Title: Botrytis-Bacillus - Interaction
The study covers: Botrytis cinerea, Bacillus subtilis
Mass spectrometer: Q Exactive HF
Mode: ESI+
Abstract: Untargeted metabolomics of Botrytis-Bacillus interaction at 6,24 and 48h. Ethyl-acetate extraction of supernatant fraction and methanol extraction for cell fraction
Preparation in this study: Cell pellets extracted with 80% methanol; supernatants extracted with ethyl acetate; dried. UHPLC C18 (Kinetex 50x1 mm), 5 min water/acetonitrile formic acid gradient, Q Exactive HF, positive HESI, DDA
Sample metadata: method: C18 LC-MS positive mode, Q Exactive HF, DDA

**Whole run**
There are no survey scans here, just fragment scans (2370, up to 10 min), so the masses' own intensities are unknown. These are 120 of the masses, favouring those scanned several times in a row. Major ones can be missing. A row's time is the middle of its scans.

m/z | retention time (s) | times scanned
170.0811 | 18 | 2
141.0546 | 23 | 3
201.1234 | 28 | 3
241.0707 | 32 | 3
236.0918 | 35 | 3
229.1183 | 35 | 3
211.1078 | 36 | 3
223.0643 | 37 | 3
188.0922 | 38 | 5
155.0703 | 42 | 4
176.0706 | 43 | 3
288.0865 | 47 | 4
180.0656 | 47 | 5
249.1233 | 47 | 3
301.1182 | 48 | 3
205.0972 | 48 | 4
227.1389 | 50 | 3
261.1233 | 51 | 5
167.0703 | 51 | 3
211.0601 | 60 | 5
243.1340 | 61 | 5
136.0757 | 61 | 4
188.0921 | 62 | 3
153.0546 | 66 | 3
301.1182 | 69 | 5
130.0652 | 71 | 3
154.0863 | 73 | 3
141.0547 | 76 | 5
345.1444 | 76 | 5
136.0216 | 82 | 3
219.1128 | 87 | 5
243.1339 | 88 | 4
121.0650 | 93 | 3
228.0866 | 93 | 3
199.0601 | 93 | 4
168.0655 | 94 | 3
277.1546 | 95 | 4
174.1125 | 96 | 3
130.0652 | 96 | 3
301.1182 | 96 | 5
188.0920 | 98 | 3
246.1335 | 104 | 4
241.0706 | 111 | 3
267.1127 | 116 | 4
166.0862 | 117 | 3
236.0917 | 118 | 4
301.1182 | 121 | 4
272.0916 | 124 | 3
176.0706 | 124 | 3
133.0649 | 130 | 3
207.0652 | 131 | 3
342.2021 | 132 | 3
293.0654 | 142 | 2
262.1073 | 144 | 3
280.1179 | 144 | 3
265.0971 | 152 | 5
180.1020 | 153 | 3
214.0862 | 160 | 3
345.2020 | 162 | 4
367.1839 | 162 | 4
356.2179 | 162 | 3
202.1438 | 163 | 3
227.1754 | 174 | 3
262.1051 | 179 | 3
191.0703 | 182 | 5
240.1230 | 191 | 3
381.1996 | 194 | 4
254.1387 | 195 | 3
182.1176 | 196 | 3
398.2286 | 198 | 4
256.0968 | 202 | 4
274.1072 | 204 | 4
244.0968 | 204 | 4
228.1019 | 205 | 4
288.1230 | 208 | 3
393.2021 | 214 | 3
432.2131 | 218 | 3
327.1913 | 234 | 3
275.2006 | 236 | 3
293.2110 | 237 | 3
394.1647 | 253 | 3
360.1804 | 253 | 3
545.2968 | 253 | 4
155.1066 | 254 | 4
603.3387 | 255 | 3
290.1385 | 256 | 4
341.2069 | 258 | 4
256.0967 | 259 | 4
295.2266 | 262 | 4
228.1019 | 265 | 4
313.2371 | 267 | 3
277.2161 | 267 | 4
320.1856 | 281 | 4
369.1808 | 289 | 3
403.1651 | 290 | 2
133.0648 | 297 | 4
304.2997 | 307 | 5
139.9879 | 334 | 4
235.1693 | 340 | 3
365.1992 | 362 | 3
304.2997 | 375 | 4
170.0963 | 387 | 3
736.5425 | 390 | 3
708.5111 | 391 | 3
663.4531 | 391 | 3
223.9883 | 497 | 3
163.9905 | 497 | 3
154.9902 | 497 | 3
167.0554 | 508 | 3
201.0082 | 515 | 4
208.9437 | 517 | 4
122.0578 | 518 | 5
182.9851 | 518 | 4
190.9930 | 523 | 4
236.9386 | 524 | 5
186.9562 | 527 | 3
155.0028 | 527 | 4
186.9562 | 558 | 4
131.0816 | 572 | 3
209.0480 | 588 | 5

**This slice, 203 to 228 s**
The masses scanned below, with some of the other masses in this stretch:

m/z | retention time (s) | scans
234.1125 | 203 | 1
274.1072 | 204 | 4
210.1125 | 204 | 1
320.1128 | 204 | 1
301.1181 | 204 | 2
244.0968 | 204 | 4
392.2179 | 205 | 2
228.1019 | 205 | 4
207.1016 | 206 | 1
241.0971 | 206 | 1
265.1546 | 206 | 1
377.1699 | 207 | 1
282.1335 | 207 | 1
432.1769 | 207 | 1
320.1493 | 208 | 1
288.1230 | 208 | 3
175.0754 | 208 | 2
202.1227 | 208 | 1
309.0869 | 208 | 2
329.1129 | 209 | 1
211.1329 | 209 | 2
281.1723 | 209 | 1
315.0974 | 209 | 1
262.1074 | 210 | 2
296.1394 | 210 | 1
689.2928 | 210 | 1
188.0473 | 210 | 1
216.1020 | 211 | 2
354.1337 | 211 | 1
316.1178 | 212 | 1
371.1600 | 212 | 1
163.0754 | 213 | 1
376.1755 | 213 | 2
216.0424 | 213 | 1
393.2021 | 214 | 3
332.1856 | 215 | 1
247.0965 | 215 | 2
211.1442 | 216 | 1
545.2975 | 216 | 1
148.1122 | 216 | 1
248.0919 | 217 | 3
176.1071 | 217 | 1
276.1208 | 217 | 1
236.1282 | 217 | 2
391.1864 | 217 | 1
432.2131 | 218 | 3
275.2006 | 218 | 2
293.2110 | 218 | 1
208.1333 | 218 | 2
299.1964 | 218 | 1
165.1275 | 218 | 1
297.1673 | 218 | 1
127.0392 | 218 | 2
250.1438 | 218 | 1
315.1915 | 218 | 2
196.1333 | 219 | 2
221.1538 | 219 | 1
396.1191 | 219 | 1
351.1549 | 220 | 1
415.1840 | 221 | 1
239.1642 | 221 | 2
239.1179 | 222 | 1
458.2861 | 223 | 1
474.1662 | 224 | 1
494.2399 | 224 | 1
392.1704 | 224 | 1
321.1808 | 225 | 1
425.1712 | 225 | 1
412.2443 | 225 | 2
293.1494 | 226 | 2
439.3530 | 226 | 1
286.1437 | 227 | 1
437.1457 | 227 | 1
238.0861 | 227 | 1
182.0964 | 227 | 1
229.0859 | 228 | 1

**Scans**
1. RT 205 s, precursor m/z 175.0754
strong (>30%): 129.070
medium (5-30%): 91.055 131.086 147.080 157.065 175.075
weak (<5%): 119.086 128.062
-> Peaks explained: 157.065 C11H9O+, 147.080 C10H11O+, 129.070 C10H9+. The ion is C11H11O2+. (p = 1.00)

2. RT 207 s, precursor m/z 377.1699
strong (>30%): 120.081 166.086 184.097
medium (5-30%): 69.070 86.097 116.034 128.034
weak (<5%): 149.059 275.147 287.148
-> Assigned ions: 184.097 C9H14NO3+, 166.086 C9H12NO2+, 120.081 C8H10N+. Ion C19H25N2O6+, likely [M+H]+ of C19H24N2O6; structure open. (p = 0.98). Likely class: Carboxylic acids and derivatives.
Ranked candidates for C19H24N2O6 [M+H]+: CCC(C)C(NC(=O)C=CC(=O)O)C(=O)NC(Cc1ccccc1)C(=O)O (in silico) 0.10; other 0.90

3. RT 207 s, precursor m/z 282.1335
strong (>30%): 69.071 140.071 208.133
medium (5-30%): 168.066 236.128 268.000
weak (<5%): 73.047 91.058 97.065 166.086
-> Assigned product ions: 208.133 C12H18NO2+, 140.071 C7H10NO2+. Ion C14H20NO5+, likely [M+H]+ of C14H19NO5; structure open. (p = 0.89). Likely class: Carboxylic acids and derivatives.
Ranked candidates for C14H19NO5 [M+H]+: CCC(C)C(C(=O)O)N1C(=O)C2C3CCC(O3)C2C1=O 0.18; CC(C)CC(C(=O)O)N1C(=O)C2C3CCC(O3)C2C1=O 0.06; other 0.76

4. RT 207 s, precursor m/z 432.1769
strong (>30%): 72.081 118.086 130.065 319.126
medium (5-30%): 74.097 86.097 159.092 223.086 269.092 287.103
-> Small ions: 159.092 C10H11N2+, 130.065 C9H8N+, 118.086 C5H12NO2+, 86.097 C5H12N+, 72.081 C4H10N+.

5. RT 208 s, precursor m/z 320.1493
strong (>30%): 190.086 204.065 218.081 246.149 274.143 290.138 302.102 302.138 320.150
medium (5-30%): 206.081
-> Fragment formulas: 302.138 C17H20NO4+, 290.138 C16H20NO4+, 246.149 C15H20NO2+, 218.081 C12H12NO3+, 204.065 C11H10NO3+, 190.086 C11H12NO2+. The ion is C17H22NO5+. (p = 0.99)

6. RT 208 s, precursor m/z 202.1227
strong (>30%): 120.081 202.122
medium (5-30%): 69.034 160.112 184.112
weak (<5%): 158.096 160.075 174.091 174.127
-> Fragments: 184.112 C13H14N+, 174.127 C12H16N+, 160.112 C11H14N+, 158.096 C11H12N+, 120.081 C8H10N+, 69.034 C4H5O+. The ion is C13H16NO+. (p = 1.00)

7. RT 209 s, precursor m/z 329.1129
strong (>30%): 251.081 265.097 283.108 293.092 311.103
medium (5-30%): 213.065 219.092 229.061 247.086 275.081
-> Ion C17H17N2O5+, likely [M+H]+ of C17H16N2O5; structure open. (p = 0.97). Likely class: Harmala alkaloids.
Ranked candidates for C17H16N2O5 [M+H]+: O=C(O)c1cc2c([nH]c3ccccc32)c(C(=O)CCC(O)CO)n1 (in silico) 0.17; other 0.83

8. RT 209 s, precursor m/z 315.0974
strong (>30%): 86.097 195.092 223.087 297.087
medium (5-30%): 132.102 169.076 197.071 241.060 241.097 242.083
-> Mass differences fit H2O to 297.087, C2H2O3 to 241.097. Ion C16H15N2O5+, likely [M+H]+ of C16H14N2O5; structure open. (p = 0.98)

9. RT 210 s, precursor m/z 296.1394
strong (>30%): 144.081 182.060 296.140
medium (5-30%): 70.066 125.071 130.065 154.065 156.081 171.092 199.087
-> Fragments: 199.087 C12H11N2O+, 182.060 C12H8NO+, 171.092 C11H11N2+, 154.065 C11H8N+, 144.081 C10H10N+, 70.066 C4H8N+. Ion C17H18N3O2+, likely [M+H]+ of C17H17N3O2; structure open. (p = 0.97).
Ranked candidates for C17H17N3O2 [M+H]+: O=C1C2Cc3c([nH]c4ccccc34)CN2C(=O)C2CCCN12 0.48; Cc1[nH]c2ccccc2c1C=C1NC(=O)C2CCCN2C1=O 0.05; O=C1C2Cc3c([nH]c4ccccc34)CN2C(=O)CN1C1CC1 0.04; other 0.43

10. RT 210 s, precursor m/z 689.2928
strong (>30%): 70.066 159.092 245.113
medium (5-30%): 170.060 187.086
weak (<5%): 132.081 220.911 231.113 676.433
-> Assigned ions: 245.113 C10H17N2O5+, 159.092 C10H11N2+, 70.066 C4H8N+. The ion is C35H41N6O9+. (p = 0.99)

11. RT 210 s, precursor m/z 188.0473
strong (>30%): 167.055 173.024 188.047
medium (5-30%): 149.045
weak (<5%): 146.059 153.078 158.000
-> The ion is C8H11ClNO2+. Possibly formed in the source. (p = 0.95)

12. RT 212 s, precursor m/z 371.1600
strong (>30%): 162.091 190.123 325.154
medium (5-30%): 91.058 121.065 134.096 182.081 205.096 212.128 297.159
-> Fragments: 190.123 C12H16NO+, 162.091 C10H12NO+. Ion C20H23N2O5+, likely [M+H]+ of C20H22N2O5; structure open. (p = 0.99) Likely class: Carboxylic acids and derivatives.

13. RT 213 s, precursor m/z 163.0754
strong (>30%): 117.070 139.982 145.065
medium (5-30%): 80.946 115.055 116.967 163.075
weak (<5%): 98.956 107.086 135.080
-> Fragment formulas: 145.065 C10H9O+, 117.070 C9H9+, 115.055 C9H7+. Ion C10H11O2+, likely [M+H]+ of C10H10O2; structure open. (p = 0.92)

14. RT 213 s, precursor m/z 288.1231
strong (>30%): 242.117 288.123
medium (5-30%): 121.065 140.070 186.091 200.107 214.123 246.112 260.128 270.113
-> The ion is C16H18NO4+. (p = 1.00)

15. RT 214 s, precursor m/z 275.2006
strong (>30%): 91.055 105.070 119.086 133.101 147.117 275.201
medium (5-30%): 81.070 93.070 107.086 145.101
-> Assigned ions: 147.117 C11H15+, 133.101 C10H13+, 119.086 C9H11+, 105.070 C8H9+. The ion is C18H27O2+. (p = 1.00) Likely class: Fatty Acyls.

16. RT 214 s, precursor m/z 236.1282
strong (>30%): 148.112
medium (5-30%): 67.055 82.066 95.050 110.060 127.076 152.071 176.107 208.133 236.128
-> Assigned product ions: 176.107 C11H14NO+, 148.112 C10H14N+, 82.066 C5H8N+. Ion C13H18NO3+, likely [M+H]+ of C13H17NO3; structure open. (p = 0.83)

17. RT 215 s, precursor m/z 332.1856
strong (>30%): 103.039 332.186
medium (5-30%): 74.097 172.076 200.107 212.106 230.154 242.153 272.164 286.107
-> Mass differences fit C2H4O2 to 272.164. Fragments: 272.164 C17H22NO2+, 230.154 C15H20NO+, 103.039 C4H7O3+. Tentative composition C19H26NO4+. (p = 0.58)

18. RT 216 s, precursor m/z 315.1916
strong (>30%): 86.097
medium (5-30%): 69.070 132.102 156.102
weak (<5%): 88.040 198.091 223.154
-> Ion C15H27N2O5+, likely [M+H]+ of C15H26N2O5; structure open. (p = 0.98) Likely class: Carboxylic acids and derivatives.

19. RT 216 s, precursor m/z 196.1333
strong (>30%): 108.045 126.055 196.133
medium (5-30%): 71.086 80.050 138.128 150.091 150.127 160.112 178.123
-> Assigned ions: 126.055 C6H8NO2+, 108.045 C6H6NO+, 71.086 C5H11+. The ion is C11H18NO2+. (p = 1.00)

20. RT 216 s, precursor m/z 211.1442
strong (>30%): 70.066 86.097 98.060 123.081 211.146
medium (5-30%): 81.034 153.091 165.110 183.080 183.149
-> Assigned ions: 123.081 C8H11O+, 98.060 C5H8NO+, 86.097 C5H12N+, 70.066 C4H8N+. Ion C11H19N2O2+, likely [M+H]+ of C11H18N2O2; structure open. (p = 1.00).
Ranked candidates for C11H18N2O2 [M+H]+: Cyclo(proline-leucine), CC(C)CC1NC(=O)C2CCCN2C1=O 0.46; other 0.54

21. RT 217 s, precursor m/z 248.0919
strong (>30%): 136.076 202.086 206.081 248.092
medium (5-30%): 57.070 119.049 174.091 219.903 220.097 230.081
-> Fragment formulas: 230.081 C13H12NO3+, 220.097 C12H14NO3+, 206.081 C11H12NO3+, 202.086 C12H12NO2+, 174.091 C11H12NO+, 136.076 C8H10NO+. The ion is C13H14NO4+. (p = 1.00)

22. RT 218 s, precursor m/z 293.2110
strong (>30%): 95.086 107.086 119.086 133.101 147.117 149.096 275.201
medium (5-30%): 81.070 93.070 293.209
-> Assigned product ions: 275.201 C18H27O2+, 149.096 C10H13O+, 133.101 C10H13+, 119.086 C9H11+, 107.086 C8H11+, 95.086 C7H11+. Ion C18H29O3+, likely [M+H]+ of C18H28O3; structure open. (p = 0.80).
Ranked candidates for C18H28O3 [M+H]+: 10-OPDA, CCC=CCC1C=CC(=O)C1CCCCCCCC(=O)O 0.10; 8-[3-oxo-2-[(E)-pent-2-enyl]cyclopenten-1-yl]octanoic acid, CCC=CCC1=C(CCCCCCCC(=O)O)CCC1=O 0.10; other 0.80

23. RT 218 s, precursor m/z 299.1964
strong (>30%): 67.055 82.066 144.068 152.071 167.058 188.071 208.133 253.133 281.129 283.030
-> Mass differences fit C3H9NO2 to 208.133. Small ions: 152.071 C8H10NO2+, 82.066 C5H8N+, 67.055 C5H7+.

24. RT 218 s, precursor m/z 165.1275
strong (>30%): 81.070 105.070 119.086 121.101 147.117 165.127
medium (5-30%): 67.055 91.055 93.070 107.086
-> Fragment formulas: 147.117 C11H15+, 121.101 C9H13+, 105.070 C8H9+, 81.070 C6H9+. Ion C11H17O+, likely [M+H]+ of C11H16O; structure open. (p = 0.82).
Ranked candidates for C11H16O [M+H]+: bicyclo[5.3.1]undec-7-en-2-one, O=C1CCCCC2=CCCC1C2 0.10; other 0.90

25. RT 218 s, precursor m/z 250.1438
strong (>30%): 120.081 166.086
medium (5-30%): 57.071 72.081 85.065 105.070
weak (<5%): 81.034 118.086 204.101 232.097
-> Assigned product ions: 166.086 C9H12NO2+, 120.081 C8H10N+, 85.065 C5H9O+, 57.071 C4H9+. Level 3: C14H19NO3 | [M+H]+ | 2-pentanamido-3-phenylpropanoic acid or isomer | CCCCC(=O)NC(Cc1ccccc1)C(=O)O

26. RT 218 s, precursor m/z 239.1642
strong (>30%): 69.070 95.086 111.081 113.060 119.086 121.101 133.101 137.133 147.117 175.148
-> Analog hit: 5-hydroxyculmorin | CC1(C)C(O)CCC2(C)C3C(O)CC2(C)C(O)C31 | [M+H-H2O]+ | delta +1.9793 | +O -CH2. That gives C14H23O3+. Treat the relationship as a lead only.

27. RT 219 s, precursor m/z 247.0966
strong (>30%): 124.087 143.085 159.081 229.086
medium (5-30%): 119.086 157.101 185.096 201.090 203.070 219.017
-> Assigned ions: 229.086 C14H13O3+, 159.081 C11H11O+, 143.085 C11H11+. The ion is C14H15O4+. (p = 1.00).
Ranked candidates for C14H14O4 [M+H]+: Cc1c2c(cc3c1C(=O)C(C)(O)C3)C(=O)OCC2 0.08; 7-hydroxy-4,8-dimethyl-6-propanoylchromen-2-one, CCC(=O)c1cc2c(C)cc(=O)oc2c(C)c1O 0.03; other 0.89

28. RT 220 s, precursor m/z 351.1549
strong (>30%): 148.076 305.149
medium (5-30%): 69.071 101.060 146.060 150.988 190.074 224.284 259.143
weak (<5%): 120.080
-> Mass differences fit CH2O2 to 305.149, C8H13NO5 to 148.076. Peaks explained: 148.076 C9H10NO+, 146.060 C9H8NO+, 101.060 C5H9O2+, 69.071 C5H9+. Ion C17H23N2O6+, likely [M+H]+ of C17H22N2O6; structure open.

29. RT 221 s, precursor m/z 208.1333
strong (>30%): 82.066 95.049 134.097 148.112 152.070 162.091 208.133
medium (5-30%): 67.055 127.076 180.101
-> Assigned product ions: 162.091 C10H12NO+, 152.070 C8H10NO2+, 148.112 C10H14N+, 134.097 C9H12N+, 95.049 C6H7O+, 82.066 C5H8N+. The ion is C12H18NO2+. (p = 0.99)

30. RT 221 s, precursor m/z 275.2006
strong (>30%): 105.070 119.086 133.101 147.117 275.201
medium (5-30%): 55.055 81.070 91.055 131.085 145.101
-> Appears at about the same time as scan 22, and together they fit one molecule, C18H28O3, as [M+H]+ there and [M+H-H2O]+ here. The ion is then C18H27O2+.

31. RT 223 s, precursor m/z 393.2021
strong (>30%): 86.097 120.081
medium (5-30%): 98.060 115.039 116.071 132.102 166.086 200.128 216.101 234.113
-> Assigned product ions: 120.081 C8H10N+, 86.097 C5H12N+. Ion C20H29N2O6+, likely [M+H]+ of C20H28N2O6; structure open. (p = 0.97). Likely class: Carboxylic acids and derivatives.
Ranked candidates for C20H28N2O6 [M+H]+: CC(C)CC(NC(=O)C(Cc1ccccc1)NC(=O)CCCC(=O)O)C(=O)O (in silico) 0.16; other 0.84

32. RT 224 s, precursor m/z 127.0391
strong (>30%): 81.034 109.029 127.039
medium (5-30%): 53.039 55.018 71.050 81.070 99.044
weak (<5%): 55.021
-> Fragment formulas: 109.029 C6H5O2+, 81.034 C5H5O+. The ion is C6H7O3+. (p = 1.00)

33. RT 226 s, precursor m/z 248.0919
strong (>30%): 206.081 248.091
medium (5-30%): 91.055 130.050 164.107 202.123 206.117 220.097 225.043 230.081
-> Mass differences fit H2O to 230.081, C2H2O to 206.081. The ion is C13H14NO4+. A better scan would help confirm this. (p = 0.97)

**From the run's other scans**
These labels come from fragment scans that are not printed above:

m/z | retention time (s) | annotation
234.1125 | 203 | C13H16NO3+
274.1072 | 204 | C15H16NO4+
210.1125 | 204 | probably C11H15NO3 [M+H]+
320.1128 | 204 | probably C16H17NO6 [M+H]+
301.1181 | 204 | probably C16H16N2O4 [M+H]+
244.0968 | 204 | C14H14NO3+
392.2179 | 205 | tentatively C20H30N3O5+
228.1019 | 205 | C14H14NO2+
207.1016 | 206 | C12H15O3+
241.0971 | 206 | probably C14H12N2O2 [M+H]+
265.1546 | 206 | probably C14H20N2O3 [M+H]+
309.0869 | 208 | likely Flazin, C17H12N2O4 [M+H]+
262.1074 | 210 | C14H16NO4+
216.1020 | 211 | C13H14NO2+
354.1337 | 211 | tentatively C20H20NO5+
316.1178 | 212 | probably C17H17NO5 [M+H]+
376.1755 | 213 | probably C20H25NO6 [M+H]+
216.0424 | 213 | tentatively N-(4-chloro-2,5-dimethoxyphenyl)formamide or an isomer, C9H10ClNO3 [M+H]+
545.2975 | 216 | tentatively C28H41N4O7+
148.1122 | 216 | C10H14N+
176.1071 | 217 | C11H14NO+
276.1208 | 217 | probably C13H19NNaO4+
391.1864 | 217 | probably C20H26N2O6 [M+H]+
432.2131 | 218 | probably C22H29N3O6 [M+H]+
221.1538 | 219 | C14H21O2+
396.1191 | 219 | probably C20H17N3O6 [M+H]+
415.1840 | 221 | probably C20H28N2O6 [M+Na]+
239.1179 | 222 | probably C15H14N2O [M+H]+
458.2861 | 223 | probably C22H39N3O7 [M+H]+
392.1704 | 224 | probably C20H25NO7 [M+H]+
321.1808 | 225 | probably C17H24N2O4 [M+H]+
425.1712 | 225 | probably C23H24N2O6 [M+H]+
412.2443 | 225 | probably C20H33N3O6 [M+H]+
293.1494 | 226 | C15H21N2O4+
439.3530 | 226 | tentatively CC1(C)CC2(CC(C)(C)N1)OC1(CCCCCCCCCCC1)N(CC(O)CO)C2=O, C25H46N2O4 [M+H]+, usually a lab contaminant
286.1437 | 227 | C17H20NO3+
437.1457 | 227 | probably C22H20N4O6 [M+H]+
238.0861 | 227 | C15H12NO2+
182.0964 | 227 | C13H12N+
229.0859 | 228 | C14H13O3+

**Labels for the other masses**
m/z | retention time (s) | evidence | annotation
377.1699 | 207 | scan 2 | probably C19H24N2O6 [M+H]+
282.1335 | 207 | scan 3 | probably C14H19NO5 [M+H]+
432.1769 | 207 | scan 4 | unknown
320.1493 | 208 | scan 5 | C17H22NO5+
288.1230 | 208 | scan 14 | C16H18NO4+
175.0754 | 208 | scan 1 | C11H11O2+
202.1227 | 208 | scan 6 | C13H16NO+
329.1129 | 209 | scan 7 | probably C17H16N2O5 [M+H]+
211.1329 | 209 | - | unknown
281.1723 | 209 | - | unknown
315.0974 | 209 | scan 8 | probably C16H14N2O5 [M+H]+
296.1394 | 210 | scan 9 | probably C17H17N3O2 [M+H]+
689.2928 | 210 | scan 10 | C35H41N6O9+
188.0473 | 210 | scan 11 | probably C8H11ClNO2+
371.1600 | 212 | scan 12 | probably C20H22N2O5 [M+H]+
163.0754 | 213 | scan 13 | probably C10H10O2 [M+H]+
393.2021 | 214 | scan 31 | probably C20H28N2O6 [M+H]+
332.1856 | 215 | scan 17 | tentatively C19H26NO4+
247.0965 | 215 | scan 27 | C14H15O4+
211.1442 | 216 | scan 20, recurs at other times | probably C11H18N2O2 [M+H]+ (perhaps background, or a peak's tail)
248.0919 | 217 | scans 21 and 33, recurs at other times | C13H14NO4+ (perhaps background, or a peak's tail)
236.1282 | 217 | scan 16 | probably C13H17NO3 [M+H]+
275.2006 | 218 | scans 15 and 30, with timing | probably [M+H-H2O]+ of the molecule that gives 293.2110 (C18H28O3)
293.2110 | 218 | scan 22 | probably C18H28O3 [M+H]+
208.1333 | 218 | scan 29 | C12H18NO2+
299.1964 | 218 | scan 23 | unknown
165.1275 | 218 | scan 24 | probably C11H16O [M+H]+
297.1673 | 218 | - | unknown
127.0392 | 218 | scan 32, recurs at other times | C6H7O3+ (perhaps background, or a peak's tail)
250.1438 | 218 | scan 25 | tentatively 2-pentanamido-3-phenylpropanoic acid or an isomer, C14H19NO3 [M+H]+
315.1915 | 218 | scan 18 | probably C15H26N2O5 [M+H]+
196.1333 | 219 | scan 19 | C11H18NO2+
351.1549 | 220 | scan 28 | probably C17H22N2O6 [M+H]+
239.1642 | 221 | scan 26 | C14H23O3+
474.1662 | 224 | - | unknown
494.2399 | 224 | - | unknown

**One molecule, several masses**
- At 218 s, 2 masses probably come from one molecule, C18H28O3: 293.2110 [M+H]+ and 275.2006 [M+H-H2O]+.